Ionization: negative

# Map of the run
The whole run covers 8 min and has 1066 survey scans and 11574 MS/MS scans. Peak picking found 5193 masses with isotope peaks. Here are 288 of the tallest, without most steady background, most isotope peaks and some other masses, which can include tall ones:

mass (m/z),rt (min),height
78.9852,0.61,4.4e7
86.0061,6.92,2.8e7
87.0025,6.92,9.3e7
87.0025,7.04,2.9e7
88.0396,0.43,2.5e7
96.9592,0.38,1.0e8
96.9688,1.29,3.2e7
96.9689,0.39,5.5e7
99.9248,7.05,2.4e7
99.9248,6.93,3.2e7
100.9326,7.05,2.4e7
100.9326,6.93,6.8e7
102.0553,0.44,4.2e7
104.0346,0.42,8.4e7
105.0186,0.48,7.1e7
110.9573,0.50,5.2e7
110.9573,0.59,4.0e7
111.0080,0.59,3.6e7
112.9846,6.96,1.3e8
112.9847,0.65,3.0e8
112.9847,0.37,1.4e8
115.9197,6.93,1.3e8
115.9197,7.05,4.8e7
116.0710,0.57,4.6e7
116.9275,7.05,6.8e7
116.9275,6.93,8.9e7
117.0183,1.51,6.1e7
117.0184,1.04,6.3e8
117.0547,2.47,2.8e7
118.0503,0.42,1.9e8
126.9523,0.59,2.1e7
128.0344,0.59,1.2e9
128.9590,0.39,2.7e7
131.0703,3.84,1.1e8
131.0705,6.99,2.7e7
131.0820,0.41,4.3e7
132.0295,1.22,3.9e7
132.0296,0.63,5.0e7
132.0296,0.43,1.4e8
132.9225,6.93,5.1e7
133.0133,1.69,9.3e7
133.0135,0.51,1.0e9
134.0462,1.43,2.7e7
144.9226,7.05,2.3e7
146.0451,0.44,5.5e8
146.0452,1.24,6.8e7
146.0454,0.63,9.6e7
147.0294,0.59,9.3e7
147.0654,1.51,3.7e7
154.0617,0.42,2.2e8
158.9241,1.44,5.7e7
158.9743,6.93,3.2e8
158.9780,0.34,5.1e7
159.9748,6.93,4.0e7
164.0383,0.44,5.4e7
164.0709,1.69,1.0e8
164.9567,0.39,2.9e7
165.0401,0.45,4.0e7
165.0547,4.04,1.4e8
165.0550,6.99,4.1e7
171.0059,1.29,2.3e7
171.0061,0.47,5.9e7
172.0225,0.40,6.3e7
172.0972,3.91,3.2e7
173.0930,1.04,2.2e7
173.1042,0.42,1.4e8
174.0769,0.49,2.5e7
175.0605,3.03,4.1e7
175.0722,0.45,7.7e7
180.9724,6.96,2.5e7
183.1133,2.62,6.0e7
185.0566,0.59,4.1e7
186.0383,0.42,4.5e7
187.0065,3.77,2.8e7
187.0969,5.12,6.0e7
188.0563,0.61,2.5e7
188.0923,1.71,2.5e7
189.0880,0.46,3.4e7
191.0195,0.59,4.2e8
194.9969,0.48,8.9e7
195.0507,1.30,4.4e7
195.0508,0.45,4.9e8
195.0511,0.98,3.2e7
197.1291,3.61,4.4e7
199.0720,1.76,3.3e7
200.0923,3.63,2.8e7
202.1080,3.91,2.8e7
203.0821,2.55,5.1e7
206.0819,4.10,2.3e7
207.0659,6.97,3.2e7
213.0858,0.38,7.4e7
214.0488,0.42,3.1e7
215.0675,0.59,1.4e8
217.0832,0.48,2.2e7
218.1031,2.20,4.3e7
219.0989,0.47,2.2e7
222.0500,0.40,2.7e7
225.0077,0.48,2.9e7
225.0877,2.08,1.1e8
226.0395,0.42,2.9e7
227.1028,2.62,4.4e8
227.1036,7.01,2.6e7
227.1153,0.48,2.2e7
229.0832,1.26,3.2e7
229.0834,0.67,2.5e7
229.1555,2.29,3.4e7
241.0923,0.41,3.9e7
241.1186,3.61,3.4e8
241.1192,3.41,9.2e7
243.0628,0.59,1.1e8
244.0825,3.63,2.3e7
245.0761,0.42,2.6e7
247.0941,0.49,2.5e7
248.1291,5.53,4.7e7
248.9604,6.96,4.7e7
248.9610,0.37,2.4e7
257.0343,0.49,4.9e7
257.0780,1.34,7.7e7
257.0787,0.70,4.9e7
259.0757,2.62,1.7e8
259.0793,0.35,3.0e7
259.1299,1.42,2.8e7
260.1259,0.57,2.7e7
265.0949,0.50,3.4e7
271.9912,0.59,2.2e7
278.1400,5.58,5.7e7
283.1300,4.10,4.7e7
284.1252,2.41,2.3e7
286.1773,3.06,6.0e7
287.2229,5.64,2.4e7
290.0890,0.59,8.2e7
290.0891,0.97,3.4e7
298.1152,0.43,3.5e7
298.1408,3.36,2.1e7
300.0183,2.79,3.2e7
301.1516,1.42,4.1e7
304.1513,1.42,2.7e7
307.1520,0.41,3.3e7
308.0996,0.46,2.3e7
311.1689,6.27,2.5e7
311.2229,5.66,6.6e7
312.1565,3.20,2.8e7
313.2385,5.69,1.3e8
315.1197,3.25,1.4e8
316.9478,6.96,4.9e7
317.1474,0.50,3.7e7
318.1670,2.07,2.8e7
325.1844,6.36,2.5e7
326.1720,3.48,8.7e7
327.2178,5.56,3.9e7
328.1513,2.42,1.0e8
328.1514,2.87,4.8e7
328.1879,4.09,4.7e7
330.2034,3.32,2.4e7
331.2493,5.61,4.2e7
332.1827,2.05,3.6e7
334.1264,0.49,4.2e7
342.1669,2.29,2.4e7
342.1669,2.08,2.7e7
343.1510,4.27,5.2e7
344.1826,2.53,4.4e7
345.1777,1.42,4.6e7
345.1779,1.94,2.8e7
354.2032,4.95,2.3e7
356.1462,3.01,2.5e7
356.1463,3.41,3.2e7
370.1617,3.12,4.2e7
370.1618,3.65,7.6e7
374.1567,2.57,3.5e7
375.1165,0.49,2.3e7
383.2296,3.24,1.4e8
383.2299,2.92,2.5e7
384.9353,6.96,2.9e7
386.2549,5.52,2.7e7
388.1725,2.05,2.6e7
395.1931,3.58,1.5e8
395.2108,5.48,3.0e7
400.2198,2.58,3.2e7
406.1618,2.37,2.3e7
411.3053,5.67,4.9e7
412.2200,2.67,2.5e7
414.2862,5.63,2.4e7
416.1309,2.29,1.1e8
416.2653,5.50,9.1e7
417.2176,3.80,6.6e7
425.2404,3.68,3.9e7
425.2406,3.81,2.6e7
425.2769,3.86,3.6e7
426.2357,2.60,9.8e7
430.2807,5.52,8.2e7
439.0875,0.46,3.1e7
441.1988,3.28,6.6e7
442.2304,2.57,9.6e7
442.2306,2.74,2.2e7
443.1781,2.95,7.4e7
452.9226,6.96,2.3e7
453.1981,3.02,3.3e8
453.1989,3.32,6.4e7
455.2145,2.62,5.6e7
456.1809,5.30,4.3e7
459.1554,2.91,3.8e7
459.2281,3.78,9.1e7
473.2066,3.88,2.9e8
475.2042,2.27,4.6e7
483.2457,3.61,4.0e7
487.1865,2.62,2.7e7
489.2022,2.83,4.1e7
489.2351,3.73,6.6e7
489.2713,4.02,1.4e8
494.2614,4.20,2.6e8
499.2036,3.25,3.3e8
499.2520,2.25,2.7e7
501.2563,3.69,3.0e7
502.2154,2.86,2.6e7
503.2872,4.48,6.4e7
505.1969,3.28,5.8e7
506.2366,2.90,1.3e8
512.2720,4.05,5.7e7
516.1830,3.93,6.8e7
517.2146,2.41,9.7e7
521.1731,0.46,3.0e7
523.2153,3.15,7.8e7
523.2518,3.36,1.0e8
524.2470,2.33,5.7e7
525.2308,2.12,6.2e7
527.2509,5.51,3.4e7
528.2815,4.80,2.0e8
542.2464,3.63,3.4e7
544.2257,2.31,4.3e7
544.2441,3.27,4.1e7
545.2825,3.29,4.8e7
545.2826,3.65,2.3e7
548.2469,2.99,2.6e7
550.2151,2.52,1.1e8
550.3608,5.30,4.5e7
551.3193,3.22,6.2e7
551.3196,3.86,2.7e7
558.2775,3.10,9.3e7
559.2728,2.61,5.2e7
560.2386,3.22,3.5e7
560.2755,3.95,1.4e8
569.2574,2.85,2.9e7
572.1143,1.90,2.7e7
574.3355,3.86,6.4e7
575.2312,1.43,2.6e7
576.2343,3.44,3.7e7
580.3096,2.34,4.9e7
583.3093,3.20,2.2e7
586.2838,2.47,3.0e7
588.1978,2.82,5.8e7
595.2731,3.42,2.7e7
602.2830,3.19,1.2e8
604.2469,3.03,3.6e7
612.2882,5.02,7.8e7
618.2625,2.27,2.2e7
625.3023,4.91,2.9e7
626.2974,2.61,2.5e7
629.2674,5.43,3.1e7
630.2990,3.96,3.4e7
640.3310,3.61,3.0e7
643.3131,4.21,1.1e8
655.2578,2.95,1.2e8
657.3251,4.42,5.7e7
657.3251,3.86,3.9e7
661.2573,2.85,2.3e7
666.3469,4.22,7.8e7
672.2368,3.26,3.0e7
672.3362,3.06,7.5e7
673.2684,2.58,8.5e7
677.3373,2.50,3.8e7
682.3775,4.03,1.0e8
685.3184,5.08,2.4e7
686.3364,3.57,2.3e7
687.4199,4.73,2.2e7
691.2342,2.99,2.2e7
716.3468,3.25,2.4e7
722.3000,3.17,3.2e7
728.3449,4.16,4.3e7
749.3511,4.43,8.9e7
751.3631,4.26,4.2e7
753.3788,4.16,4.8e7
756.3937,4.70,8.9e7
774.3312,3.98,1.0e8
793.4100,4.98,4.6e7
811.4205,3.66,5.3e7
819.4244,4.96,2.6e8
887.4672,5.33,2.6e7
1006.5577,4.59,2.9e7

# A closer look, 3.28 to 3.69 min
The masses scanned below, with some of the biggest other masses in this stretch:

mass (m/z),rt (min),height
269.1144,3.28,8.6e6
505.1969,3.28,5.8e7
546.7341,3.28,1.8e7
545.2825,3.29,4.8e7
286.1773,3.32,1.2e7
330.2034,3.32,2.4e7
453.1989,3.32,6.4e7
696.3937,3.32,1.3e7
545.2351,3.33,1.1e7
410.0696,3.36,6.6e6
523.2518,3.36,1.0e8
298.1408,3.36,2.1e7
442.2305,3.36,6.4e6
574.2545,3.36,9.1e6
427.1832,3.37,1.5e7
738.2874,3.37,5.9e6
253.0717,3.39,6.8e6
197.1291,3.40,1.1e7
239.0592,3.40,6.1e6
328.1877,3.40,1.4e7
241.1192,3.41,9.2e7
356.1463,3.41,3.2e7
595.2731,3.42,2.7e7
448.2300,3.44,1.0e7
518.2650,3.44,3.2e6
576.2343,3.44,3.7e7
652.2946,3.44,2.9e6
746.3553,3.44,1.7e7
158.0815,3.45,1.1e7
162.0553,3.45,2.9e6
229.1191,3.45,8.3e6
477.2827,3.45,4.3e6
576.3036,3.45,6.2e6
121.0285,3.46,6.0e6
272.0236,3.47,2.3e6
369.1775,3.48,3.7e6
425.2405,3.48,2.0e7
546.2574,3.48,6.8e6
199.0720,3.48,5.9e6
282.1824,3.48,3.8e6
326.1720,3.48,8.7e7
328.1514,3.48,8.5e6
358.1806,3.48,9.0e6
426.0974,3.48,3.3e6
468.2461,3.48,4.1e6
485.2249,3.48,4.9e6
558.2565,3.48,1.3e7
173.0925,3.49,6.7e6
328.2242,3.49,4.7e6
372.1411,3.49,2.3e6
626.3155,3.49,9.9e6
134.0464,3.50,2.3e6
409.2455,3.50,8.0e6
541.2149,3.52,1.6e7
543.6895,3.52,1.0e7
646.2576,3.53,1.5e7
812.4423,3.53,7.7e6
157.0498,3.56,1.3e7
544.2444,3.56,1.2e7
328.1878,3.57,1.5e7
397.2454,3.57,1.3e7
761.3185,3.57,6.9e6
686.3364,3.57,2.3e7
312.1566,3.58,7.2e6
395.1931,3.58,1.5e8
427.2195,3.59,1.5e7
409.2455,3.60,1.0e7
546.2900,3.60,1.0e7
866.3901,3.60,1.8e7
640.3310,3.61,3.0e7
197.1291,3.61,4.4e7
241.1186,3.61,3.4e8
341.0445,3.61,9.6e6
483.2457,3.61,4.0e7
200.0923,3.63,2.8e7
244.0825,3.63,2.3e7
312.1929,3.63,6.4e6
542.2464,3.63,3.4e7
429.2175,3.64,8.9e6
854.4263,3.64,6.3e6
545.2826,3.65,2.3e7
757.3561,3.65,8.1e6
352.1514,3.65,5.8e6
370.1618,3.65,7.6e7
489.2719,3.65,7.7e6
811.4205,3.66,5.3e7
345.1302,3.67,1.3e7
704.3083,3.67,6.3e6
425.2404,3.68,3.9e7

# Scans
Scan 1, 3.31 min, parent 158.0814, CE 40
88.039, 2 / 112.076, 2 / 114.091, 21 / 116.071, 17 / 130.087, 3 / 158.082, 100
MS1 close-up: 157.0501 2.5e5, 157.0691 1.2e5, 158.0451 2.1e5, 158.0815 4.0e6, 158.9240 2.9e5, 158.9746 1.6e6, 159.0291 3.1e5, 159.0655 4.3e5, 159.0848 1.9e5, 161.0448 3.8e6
Composition C7H12NO3-; not identified further. Class: Carboxylic acids and derivatives.
Peak assignments:
- 158.082: C7H12NO3- (precursor)
- 130.087: C6H12NO2-
- 116.071: C5H10NO2-
- 114.091: C6H12NO-
- 112.076: C6H10NO-
- 88.039: C3H6NO2-

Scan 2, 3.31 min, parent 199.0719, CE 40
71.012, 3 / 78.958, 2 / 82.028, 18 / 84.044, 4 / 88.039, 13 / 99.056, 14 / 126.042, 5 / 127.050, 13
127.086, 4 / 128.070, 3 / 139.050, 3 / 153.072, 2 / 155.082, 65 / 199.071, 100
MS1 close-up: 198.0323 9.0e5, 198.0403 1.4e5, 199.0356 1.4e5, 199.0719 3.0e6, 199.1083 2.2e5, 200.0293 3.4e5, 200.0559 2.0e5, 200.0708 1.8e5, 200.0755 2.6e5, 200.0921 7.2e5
Composition C8H11N2O4-; not identified further. Class: Carboxylic acids and derivatives.
Peak assignments:
- 199.071: C8H11N2O4- (precursor)
- 155.082: C7H11N2O2-
- 139.050: C6H7N2O2-
- 127.086: C6H11N2O-
- 127.050: C5H7N2O2-
- 99.056: C4H7N2O-
- 88.039: C3H6NO2-
- 84.044: C4H6NO-
- 82.028: C4H4NO-
- 71.012: C3H3O2-

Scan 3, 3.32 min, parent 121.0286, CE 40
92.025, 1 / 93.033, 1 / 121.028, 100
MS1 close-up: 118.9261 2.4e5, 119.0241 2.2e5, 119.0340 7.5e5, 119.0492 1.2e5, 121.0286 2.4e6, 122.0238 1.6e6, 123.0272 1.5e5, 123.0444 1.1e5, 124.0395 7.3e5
Likely formula C7H6O2 ([M-H]-, ion C7H5O2-). Class: Organooxygen compounds.
Peak assignments:
- 121.028: C7H5O2- (precursor)
- 93.033: C6H5O-

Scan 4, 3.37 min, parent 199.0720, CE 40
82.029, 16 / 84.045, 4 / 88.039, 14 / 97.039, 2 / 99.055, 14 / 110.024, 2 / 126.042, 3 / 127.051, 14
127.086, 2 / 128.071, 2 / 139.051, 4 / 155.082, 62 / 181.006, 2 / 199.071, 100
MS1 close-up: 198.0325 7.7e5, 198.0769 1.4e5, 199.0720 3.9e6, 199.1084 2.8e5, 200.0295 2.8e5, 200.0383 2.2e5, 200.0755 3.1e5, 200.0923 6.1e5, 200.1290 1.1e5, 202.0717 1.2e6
Composition C8H11N2O4-; not identified further. Class: Carboxylic acids and derivatives.
Peak assignments:
- 199.071: C8H11N2O4- (precursor)
- 155.082: C7H11N2O2-
- 139.051: C6H7N2O2-
- 127.051: C5H7N2O2-
- 99.055: C4H7N2O-
- 88.039: C3H6NO2-
- 84.045: C4H6NO-
- 82.029: C4H4NO-

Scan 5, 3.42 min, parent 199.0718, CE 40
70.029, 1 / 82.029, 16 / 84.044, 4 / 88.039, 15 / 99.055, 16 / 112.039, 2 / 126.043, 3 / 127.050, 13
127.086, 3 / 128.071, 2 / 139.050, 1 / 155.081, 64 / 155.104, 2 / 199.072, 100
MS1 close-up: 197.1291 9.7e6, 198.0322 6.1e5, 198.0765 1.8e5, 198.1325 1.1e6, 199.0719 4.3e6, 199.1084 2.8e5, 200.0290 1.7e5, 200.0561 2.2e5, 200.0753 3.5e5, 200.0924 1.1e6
Composition C8H11N2O4-; not identified further.
Peak assignments:
- 199.072: C8H11N2O4- (precursor)
- 155.081: C7H11N2O2-
- 127.086: C6H11N2O-
- 127.050: C5H7N2O2-
- 99.055: C4H7N2O-
- 88.039: C3H6NO2-
- 84.044: C4H6NO-
- 82.029: C4H4NO-

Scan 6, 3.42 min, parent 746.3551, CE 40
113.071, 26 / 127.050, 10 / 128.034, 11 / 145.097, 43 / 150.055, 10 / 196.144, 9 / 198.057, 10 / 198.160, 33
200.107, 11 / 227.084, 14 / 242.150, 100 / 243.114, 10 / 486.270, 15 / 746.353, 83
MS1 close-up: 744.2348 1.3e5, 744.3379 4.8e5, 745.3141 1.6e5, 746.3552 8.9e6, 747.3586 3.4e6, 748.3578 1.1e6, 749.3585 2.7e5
Tentatively CSCCC(NC(=O)C(N)CCC(=O)O)C(=O)N1CCCC1C(=O)NC(Cc1ccccc1)C(=O)N1CCCC1C(=O)NC(CCCCN)C(=O)O or a related isomer (C35H53N7O9S, [M-H]-).
Ranked candidates for C35H53N7O9S [M-H]-:
- 0.35 CSCCC(NC(=O)C(N)CCC(=O)O)C(=O)N1CCCC1C(=O)NC(Cc1ccccc1)C(=O)N1CCCC1C(=O)NC(CCCCN)C(=O)O
- 0.65 not listed
Peak assignments:
- 746.353: C35H52N7O9S- (precursor)
- 200.107: C13H14NO-
- 198.160: C10H20N3O-
- 196.144: C10H18N3O-
- 145.097: C6H13N2O2-
- 128.034: C5H6NO3-
- 127.050: C5H7N2O2-
- 113.071: C5H9N2O-

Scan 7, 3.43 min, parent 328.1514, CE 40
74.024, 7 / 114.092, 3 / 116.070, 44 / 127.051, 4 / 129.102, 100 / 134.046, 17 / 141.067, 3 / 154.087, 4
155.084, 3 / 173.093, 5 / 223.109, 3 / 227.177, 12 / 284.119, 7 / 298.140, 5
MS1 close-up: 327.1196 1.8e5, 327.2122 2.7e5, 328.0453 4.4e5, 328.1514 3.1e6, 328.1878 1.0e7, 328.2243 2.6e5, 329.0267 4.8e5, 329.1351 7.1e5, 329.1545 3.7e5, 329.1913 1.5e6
Best ion formula, uncertain: C14H22N3O6-. This ion alone may not settle the call. The spectrum may be mixed.
Peak assignments:
- 298.140: C13H20N3O5-
- 154.087: C8H12NO2-
- 134.046: C4H8NO4-
- 129.102: C6H13N2O-
- 127.051: C5H7N2O2-
- 116.070: C5H10NO2-
- 74.024: C2H4NO2-

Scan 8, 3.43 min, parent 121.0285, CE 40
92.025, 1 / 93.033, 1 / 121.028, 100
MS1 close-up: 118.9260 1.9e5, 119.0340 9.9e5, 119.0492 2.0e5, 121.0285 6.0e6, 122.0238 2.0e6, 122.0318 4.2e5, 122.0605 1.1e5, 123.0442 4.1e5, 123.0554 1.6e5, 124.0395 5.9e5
Likely formula C7H6O2 ([M-H]-, ion C7H5O2-). Class: Organooxygen compounds.
Peak assignments:
- 121.028: C7H5O2- (precursor)
- 93.033: C6H5O-

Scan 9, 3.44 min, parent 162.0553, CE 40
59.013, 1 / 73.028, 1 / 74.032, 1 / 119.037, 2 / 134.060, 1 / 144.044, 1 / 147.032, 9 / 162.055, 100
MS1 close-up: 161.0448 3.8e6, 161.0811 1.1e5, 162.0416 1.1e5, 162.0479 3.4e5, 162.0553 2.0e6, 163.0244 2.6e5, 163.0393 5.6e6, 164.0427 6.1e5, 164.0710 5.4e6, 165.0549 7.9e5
Likely formula C9H9NO2 ([M-H]-, ion C9H8NO2-).
Peak assignments:
- 162.055: C9H8NO2- (precursor)
- 144.044: C9H6NO-
- 134.060: C8H8NO-
- 73.028: C3H5O2-
- 59.013: C2H3O2-

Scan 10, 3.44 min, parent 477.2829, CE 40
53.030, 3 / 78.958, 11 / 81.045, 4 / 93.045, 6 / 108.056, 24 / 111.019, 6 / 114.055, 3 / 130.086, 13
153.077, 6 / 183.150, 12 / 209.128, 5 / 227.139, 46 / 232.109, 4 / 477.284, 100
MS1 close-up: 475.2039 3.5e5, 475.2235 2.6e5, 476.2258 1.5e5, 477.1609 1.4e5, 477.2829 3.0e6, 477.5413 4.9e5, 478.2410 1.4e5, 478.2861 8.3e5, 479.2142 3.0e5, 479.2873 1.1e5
Fragments with one fitting formula: 114.055 C5H8NO2-, 81.045 C4H5N2-.

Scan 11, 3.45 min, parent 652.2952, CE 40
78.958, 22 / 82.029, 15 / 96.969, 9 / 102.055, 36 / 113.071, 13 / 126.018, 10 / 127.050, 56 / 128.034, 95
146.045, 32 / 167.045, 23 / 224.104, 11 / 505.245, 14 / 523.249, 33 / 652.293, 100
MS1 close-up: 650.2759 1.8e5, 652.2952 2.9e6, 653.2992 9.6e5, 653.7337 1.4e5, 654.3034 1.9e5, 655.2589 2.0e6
Losses from the precursor: C5H7NO3 to 523.249. Fragments with one fitting formula: 128.034 C5H6NO3-, 113.071 C5H9N2O-, 102.055 C4H8NO2-, 82.029 C4H4NO-.

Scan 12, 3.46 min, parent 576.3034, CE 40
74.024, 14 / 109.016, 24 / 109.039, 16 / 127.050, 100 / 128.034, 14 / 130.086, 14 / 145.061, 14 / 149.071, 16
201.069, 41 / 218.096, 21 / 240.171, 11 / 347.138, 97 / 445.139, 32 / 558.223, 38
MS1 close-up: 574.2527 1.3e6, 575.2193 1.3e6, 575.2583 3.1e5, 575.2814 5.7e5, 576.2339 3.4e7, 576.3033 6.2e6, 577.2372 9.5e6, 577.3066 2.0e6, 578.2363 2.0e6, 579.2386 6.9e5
Fragments with one fitting formula: 128.034 C5H6NO3-, 74.024 C2H4NO2-. The spectrum may be mixed.

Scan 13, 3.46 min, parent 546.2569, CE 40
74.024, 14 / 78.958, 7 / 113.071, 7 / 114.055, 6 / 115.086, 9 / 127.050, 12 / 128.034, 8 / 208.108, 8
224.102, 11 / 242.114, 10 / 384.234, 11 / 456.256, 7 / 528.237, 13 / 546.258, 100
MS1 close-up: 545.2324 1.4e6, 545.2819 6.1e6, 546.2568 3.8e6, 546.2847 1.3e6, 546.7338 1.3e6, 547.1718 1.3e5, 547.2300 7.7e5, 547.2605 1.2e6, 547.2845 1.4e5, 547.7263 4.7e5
Fragments with one fitting formula: 115.086 C5H11N2O-, 113.071 C5H9N2O-, 74.024 C2H4NO2-. Commonly read as 74.024 (glycinate), though other structures fit.

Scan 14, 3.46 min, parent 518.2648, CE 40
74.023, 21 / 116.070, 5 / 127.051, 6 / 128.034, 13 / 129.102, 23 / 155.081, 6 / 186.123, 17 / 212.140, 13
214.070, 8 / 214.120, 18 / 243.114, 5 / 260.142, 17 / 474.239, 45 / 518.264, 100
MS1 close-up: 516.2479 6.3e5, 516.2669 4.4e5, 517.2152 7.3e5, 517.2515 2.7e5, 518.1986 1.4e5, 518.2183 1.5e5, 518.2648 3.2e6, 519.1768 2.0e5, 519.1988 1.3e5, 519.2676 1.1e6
Fragments with one fitting formula: 128.034 C5H6NO3-, 116.070 C5H10NO2-, 74.023 C2H4NO2-. Commonly read as 74.023 (glycinate), though other structures fit. Candidate ion formulas, none certain: C30H36N3O5- 0.36.

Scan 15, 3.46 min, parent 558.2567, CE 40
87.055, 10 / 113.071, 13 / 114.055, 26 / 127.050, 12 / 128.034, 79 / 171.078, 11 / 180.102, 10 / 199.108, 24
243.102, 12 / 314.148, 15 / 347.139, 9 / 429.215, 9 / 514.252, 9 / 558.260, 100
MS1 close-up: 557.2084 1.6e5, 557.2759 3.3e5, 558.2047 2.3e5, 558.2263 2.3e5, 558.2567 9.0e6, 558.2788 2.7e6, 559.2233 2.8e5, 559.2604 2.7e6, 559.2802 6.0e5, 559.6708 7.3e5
Fragments with one fitting formula: 128.034 C5H6NO3-, 114.055 C5H8NO2-, 113.071 C5H9N2O-, 87.055 C3H7N2O-. Candidate ion formulas, none certain: C27H36N5O8- 0.19.

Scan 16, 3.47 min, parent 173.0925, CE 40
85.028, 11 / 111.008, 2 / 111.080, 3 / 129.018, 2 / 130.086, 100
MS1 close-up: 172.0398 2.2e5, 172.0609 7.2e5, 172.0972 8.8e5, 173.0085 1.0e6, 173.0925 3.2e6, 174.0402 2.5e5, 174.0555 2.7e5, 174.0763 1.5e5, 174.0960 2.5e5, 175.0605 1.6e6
Composition C7H13N2O3-; not identified further. Class: Carboxylic acids and derivatives.
Peak assignments:
- 130.086: C6H12NO2-
- 85.028: C4H5O2-

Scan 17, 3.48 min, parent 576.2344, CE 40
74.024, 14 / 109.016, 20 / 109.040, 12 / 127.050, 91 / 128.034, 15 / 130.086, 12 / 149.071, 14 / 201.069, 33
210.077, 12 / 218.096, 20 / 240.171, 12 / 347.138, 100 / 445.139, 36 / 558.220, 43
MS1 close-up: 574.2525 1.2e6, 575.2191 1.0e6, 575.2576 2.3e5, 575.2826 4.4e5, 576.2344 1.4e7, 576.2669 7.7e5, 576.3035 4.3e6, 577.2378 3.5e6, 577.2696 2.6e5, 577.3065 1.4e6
Losses from the precursor: H2O to 558.220. Fragments with one fitting formula: 74.024 C2H4NO2-. Candidate ion formulas, none certain: C31H34N3O8- 0.25.

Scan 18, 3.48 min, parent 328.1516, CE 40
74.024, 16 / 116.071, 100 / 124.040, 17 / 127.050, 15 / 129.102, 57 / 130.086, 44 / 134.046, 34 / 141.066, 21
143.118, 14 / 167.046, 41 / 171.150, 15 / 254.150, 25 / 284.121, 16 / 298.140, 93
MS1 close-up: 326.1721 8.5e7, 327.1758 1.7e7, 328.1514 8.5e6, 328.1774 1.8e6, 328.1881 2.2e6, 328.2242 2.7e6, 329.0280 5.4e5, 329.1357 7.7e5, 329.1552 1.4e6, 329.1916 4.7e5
Best ion formula, uncertain: C14H22N3O6-. This ion alone may not settle the call.
Peak assignments:
- 298.140: C13H20N3O5-
- 284.121: C12H18N3O5-
- 254.150: C12H20N3O3-
- 171.150: C9H19N2O-
- 167.046: C7H7N2O3-
- 143.118: C7H15N2O-
- 141.066: C6H9N2O2-
- 130.086: C6H12NO2-
- 129.102: C6H13N2O-
- 127.050: C5H7N2O2-
- 124.040: C6H6NO2-
- 116.071: C5H10NO2-
- 74.024: C2H4NO2-

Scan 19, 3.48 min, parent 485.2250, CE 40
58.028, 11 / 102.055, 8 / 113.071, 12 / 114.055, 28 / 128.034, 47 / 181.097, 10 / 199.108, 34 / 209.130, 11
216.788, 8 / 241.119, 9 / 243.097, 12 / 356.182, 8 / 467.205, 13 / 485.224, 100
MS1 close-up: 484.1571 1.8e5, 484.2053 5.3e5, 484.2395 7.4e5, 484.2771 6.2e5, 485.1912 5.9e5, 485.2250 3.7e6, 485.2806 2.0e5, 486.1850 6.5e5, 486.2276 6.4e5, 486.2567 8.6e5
Losses from the precursor: C5H7NO3 to 356.182. Fragments with one fitting formula: 128.034 C5H6NO3-, 102.055 C4H8NO2-, 58.028 C2H4NO-.

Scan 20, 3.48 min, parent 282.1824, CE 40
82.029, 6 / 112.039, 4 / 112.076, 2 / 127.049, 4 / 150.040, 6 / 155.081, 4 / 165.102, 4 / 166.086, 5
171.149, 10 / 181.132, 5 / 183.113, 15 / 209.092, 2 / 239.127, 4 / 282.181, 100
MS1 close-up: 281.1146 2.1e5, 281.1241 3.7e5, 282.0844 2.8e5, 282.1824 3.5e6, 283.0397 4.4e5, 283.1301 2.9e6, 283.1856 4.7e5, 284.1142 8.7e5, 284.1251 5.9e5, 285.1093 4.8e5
Best ion formula, uncertain: C14H24N3O3-.
Peak assignments:
- 282.181: C14H24N3O3- (precursor)
- 209.092: C10H13N2O3-
- 183.113: C9H15N2O2-
- 181.132: C10H17N2O-
- 171.149: C9H19N2O-
- 166.086: C9H12NO2-
- 165.102: C9H13N2O-
- 155.081: C7H11N2O2-
- 127.049: C5H7N2O2-
- 112.076: C6H10NO-
- 112.039: C5H6NO2-
- 82.029: C4H4NO-

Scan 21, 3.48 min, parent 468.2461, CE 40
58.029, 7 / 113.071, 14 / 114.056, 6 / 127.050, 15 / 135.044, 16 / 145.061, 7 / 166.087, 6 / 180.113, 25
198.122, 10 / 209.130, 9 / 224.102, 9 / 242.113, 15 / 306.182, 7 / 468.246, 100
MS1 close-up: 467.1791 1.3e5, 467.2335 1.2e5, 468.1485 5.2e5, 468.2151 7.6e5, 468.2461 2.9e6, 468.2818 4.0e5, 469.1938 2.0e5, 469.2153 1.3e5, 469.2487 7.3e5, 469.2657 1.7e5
Fragments with one fitting formula: 114.056 C5H8NO2-, 113.071 C5H9N2O-, 58.029 C2H4NO-. Candidate ion formulas, none certain: C21H34N5O7- 0.17.

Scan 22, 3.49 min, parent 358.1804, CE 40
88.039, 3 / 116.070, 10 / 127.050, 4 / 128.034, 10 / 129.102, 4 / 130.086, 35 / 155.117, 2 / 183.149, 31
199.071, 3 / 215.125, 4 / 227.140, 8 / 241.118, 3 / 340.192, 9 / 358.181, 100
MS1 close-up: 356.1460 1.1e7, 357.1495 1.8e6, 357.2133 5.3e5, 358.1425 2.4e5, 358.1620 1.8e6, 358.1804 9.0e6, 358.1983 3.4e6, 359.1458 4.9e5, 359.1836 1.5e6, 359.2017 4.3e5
Fragments with one fitting formula: 128.034 C5H6NO3-, 116.070 C5H10NO2-, 88.039 C3H6NO2-. Candidate ion formulas, none certain: C16H28N3O4S- 0.42.

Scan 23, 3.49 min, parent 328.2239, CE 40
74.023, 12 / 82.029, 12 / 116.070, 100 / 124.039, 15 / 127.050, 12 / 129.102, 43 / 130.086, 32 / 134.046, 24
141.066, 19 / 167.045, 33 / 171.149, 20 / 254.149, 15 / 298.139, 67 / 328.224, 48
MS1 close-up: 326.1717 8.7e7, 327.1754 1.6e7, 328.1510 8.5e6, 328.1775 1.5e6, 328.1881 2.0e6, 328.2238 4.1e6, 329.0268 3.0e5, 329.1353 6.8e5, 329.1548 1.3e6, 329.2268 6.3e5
Likely formula C16H31N3O4 ([M-H]-, ion C16H30N3O4-).
Peak assignments:
- 328.224: C16H30N3O4- (precursor)
- 254.149: C12H20N3O3-
- 171.149: C9H19N2O-
- 167.045: C7H7N2O3-
- 141.066: C6H9N2O2-
- 130.086: C6H12NO2-
- 129.102: C6H13N2O-
- 127.050: C5H7N2O2-
- 124.039: C6H6NO2-
- 116.070: C5H10NO2-
- 82.029: C4H4NO-
- 74.023: C2H4NO2-

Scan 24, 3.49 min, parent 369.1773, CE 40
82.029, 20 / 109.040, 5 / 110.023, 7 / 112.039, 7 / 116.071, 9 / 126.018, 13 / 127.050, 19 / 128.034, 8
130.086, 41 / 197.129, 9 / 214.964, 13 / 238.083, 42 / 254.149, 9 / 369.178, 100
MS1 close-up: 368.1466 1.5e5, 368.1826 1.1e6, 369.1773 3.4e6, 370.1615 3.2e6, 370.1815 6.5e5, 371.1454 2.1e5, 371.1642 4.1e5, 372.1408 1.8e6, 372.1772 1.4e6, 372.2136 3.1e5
Likely formula C16H26N4O6 ([M-H]-, ion C16H25N4O6-).
Peak assignments:
- 369.178: C16H25N4O6- (precursor)
- 254.149: C12H20N3O3-
- 197.129: C10H17N2O2-
- 130.086: C6H12NO2-
- 128.034: C5H6NO3-
- 127.050: C5H7N2O2-
- 126.018: C5H4NO3-
- 116.071: C5H10NO2-
- 112.039: C5H6NO2-
- 110.023: C5H4NO2-
- 109.040: C5H5N2O-
- 82.029: C4H4NO-

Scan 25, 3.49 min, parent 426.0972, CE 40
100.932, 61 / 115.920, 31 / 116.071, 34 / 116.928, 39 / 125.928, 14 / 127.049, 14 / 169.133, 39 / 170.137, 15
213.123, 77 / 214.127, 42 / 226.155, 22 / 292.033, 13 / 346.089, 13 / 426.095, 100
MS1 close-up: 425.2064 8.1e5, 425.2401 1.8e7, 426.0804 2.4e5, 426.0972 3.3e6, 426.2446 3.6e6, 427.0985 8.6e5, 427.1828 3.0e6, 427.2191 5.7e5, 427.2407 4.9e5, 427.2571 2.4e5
Fragments with one fitting formula: 116.071 C5H10NO2-. The spectrum may be mixed.

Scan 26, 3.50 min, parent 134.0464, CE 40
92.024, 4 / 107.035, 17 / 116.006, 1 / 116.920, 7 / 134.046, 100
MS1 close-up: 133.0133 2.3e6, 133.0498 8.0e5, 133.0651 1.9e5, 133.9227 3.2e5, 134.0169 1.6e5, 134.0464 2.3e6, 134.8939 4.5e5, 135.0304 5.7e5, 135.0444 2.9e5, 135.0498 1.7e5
Composition C4H8NO4-; not identified further. Possibly formed in the source.
Peak assignments:
- 134.046: C4H8NO4- (precursor)
- 107.035: C3H7O4-

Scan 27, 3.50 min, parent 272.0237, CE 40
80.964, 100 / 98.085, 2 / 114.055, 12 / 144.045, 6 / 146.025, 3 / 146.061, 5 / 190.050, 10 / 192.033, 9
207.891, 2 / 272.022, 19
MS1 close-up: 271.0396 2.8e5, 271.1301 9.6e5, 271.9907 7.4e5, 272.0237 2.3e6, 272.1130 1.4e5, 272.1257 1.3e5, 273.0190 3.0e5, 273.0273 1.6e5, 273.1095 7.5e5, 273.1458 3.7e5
Formula only (level 4): C10H11NO6S, [M-H]-.
Peak assignments:
- 272.022: C10H10NO6S- (precursor)
- 190.050: C10H8NO3-
- 146.061: C9H8NO-
- 144.045: C9H6NO-
- 80.964: HO3S-

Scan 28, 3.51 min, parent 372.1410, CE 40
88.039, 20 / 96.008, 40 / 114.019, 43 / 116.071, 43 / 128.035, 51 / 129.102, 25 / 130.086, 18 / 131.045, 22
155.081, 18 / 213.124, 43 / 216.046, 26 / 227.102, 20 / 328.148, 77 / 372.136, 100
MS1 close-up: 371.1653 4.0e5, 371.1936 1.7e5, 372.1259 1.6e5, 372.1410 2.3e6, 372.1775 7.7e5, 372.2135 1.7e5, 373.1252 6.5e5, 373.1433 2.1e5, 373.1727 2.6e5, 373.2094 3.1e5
Losses from the precursor: CO2 to 328.148. Fragments with one fitting formula: 128.035 C5H6NO3-, 116.071 C5H10NO2-, 114.019 C4H4NO3-, 96.008 C4H2NO2-, 88.039 C3H6NO2-. Candidate ion formulas, none certain: C15H22N3O8- 0.50.

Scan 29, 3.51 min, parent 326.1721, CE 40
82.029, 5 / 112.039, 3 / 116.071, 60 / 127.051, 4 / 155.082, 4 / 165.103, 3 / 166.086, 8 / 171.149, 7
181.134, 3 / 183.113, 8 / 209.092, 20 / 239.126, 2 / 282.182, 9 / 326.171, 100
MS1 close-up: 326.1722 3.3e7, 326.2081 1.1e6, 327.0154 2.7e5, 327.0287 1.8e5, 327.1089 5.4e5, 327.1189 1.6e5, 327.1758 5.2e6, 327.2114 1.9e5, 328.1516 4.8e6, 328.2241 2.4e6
Composition C15H24N3O5-; not identified further.
Peak assignments:
- 326.171: C15H24N3O5- (precursor)
- 282.182: C14H24N3O3-
- 209.092: C10H13N2O3-
- 183.113: C9H15N2O2-
- 181.134: C10H17N2O-
- 171.149: C9H19N2O-
- 166.086: C9H12NO2-
- 165.103: C9H13N2O-
- 155.082: C7H11N2O2-
- 127.051: C5H7N2O2-
- 116.071: C5H10NO2-
- 112.039: C5H6NO2-
- 82.029: C4H4NO-

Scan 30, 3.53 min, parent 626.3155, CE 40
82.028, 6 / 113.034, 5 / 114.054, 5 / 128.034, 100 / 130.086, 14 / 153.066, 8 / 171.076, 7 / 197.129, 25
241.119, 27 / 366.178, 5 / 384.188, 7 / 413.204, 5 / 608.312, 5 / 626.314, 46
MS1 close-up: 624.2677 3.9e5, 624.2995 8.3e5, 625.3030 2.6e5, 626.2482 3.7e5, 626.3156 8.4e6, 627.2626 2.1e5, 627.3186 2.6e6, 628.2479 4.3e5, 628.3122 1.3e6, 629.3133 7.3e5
Likely formula C27H45N7O10 ([M-H]-, ion C27H44N7O10-).
Peak assignments:
- 626.314: C27H44N7O10- (precursor)
- 413.204: C23H29N2O5-
- 366.178: C16H24N5O5-
- 197.129: C10H17N2O2-
- 171.076: C7H11N2O3-
- 153.066: C7H9N2O2-
- 130.086: C6H12NO2-
- 128.034: C5H6NO3-
- 114.054: C5H8NO2-
- 113.034: C4H5N2O2-
- 82.028: C4H4NO-

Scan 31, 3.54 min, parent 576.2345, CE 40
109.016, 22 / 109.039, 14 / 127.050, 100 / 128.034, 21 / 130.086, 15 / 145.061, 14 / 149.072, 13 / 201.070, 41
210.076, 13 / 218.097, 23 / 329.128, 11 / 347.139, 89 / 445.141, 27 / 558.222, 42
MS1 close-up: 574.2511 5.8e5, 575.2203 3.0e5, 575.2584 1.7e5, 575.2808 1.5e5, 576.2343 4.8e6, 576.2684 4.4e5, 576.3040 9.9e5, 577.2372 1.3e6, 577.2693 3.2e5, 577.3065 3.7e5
Losses from the precursor: H2O to 558.222. Fragments with one fitting formula: 128.034 C5H6NO3-. Candidate ion formulas, none certain: C31H34N3O8- 0.25.

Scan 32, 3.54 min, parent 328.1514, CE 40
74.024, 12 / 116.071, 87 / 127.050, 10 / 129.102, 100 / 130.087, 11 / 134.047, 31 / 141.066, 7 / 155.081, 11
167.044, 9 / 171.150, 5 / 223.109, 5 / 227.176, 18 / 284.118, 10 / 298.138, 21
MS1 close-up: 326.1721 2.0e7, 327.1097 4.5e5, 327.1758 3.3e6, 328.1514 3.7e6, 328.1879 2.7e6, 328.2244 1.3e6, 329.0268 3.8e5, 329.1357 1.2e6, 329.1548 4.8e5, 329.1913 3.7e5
Best ion formula, uncertain: C14H22N3O6-. This ion alone may not settle the call. The spectrum may be mixed.
Peak assignments:
- 298.138: C13H20N3O5-
- 223.109: C11H15N2O3-
- 171.150: C9H19N2O-
- 167.044: C7H7N2O3-
- 155.081: C7H11N2O2-
- 141.066: C6H9N2O2-
- 130.087: C6H12NO2-
- 129.102: C6H13N2O-
- 127.050: C5H7N2O2-
- 116.071: C5H10NO2-
- 74.024: C2H4NO2-

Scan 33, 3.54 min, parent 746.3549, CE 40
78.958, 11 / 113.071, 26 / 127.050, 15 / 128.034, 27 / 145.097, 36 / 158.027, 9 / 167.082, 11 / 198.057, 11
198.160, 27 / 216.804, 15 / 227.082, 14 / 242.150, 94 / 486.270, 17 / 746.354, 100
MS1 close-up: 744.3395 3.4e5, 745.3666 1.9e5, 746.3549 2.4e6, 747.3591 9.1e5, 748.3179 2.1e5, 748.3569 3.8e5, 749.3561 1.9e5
Tentatively CSCCC(NC(=O)C(N)CCC(=O)O)C(=O)N1CCCC1C(=O)NC(Cc1ccccc1)C(=O)N1CCCC1C(=O)NC(CCCCN)C(=O)O or a related isomer (C35H53N7O9S, [M-H]-). Class: Polypeptides.
Ranked candidates for C35H53N7O9S [M-H]-:
- 0.35 CSCCC(NC(=O)C(N)CCC(=O)O)C(=O)N1CCCC1C(=O)NC(Cc1ccccc1)C(=O)N1CCCC1C(=O)NC(CCCCN)C(=O)O
- 0.65 not listed
Peak assignments:
- 746.354: C35H52N7O9S- (precursor)
- 198.160: C10H20N3O-
- 167.082: C8H11N2O2-
- 158.027: C6H8NO2S-
- 145.097: C6H13N2O2-
- 128.034: C5H6NO3-
- 127.050: C5H7N2O2-
- 113.071: C5H9N2O-

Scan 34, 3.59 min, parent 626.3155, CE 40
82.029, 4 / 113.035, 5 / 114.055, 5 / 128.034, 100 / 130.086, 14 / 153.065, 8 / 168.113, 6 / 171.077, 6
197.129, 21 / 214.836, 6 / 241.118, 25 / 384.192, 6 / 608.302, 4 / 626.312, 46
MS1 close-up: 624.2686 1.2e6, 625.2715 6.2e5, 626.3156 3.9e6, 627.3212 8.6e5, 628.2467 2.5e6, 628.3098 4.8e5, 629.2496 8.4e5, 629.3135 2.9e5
Likely formula C27H45N7O10 ([M-H]-, ion C27H44N7O10-).
Peak assignments:
- 626.312: C27H44N7O10- (precursor)
- 608.302: C27H42N7O9-
- 197.129: C10H17N2O2-
- 171.077: C7H11N2O3-
- 168.113: C8H14N3O-
- 153.065: C7H9N2O2-
- 130.086: C6H12NO2-
- 128.034: C5H6NO3-
- 114.055: C5H8NO2-
- 113.035: C4H5N2O2-
- 82.029: C4H4NO-

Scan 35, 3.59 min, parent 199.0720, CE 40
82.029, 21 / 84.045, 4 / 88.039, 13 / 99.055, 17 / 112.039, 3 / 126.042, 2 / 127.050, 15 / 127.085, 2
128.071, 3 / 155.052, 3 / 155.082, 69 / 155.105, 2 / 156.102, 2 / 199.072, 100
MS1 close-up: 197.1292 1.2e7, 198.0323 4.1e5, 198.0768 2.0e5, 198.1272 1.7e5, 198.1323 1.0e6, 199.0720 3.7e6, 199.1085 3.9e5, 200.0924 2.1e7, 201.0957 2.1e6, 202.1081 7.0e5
Composition C8H11N2O4-; not identified further. Class: Carboxylic acids and derivatives.
Peak assignments:
- 199.072: C8H11N2O4- (precursor)
- 155.082: C7H11N2O2-
- 128.071: C6H10NO2-
- 127.050: C5H7N2O2-
- 112.039: C5H6NO2-
- 99.055: C4H7N2O-
- 88.039: C3H6NO2-
- 84.045: C4H6NO-
- 82.029: C4H4NO-

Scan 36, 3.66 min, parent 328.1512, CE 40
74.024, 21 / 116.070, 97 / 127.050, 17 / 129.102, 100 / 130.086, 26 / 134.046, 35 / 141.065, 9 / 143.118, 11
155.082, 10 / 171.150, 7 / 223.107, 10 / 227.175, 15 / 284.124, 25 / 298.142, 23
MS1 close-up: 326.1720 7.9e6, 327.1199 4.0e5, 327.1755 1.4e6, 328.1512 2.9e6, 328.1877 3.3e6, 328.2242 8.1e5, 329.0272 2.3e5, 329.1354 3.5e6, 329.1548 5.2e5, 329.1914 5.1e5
Fragments with one fitting formula: 171.150 C9H19N2O-, 116.070 C5H10NO2-, 74.024 C2H4NO2-. Commonly read as 74.024 (glycinate), though other structures fit. Candidate ion formulas, none certain: C14H22N3O6- 0.39. The spectrum may be mixed.

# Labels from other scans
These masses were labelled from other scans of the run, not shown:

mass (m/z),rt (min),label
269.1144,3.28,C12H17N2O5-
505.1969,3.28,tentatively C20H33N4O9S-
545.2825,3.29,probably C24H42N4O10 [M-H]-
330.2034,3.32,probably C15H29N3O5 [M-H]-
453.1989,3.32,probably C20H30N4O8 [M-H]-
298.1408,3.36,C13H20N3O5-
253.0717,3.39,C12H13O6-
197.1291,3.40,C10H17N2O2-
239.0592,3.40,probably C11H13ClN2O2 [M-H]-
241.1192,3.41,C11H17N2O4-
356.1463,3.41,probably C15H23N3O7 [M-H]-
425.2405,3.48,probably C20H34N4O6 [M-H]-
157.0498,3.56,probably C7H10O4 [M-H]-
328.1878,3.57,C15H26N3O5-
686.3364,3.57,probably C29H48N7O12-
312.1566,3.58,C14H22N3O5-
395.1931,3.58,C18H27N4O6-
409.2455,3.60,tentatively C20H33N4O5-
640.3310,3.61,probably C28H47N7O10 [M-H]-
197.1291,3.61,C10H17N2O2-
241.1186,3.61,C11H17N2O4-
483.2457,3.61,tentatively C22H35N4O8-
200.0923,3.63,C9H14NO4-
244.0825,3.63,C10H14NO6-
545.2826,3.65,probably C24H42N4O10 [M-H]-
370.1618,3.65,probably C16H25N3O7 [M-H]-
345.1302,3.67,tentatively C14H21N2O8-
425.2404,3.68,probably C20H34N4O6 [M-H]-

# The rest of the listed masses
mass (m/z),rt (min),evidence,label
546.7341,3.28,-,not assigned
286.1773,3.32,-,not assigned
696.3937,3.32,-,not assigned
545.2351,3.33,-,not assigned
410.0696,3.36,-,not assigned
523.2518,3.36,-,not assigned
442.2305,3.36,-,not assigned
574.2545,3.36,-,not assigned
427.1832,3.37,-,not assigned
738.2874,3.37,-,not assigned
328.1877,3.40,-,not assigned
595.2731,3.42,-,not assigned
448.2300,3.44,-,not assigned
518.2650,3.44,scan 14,not assigned
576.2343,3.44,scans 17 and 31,not assigned
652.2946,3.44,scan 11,not assigned
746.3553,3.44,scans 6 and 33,"tentatively CSCCC(NC(=O)C(N)CCC(=O)O)C(=O)N1CCCC1C(=O)NC(Cc1ccccc1)C(=O)N1CCCC1C(=O)NC(CCCCN)C(=O)O or an isomer, C35H53N7O9S [M-H]-"
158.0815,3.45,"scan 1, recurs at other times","C7H12NO3- (perhaps background, or a peak's tail)"
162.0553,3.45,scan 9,probably C9H9NO2 [M-H]-
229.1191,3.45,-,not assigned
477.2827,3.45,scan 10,not assigned
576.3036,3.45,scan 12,not assigned
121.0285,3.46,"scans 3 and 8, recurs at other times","probably C7H6O2 [M-H]- (perhaps background, or a peak's tail)"
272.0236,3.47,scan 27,probably C10H11NO6S [M-H]-
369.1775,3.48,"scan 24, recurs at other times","probably C16H26N4O6 [M-H]- (perhaps background, or a peak's tail)"
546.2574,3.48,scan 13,not assigned
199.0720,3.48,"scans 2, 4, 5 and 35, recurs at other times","C8H11N2O4- (perhaps background, or a peak's tail)"
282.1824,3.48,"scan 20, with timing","C14H24N3O3-, probably an in-source fragment of the molecule that gives 326.1720 (C15H24N3O5-)"
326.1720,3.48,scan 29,C15H24N3O5-
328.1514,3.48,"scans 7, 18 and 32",tentatively C14H22N3O6- (the spectrum may be mixed)
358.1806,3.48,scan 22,not assigned
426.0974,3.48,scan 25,not assigned
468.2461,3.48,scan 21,not assigned
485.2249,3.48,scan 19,not assigned
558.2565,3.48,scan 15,not assigned
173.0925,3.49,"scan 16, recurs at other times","C7H13N2O3- (perhaps background, or a peak's tail)"
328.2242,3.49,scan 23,probably C16H31N3O4 [M-H]-
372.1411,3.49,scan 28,not assigned
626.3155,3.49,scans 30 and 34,probably C27H45N7O10 [M-H]-
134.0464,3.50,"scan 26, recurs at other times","probably C4H8NO4- (perhaps background, or a peak's tail)"
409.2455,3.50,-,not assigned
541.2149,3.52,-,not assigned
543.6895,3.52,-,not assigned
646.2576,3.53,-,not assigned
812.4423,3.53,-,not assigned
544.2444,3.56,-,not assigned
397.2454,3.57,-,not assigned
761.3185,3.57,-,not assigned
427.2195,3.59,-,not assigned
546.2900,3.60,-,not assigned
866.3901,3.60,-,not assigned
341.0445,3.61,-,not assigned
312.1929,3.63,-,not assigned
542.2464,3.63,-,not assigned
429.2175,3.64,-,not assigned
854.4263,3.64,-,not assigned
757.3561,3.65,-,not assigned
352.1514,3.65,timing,probably [M-H-H2O]- of the molecule that gives 370.1618 (C16H25N3O7)
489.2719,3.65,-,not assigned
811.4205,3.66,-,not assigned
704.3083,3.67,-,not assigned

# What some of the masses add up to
- At 3.65 min, 2 masses probably come from one molecule, C16H25N3O7: 370.1618 [M-H]- and 352.1514 [M-H-H2O]-.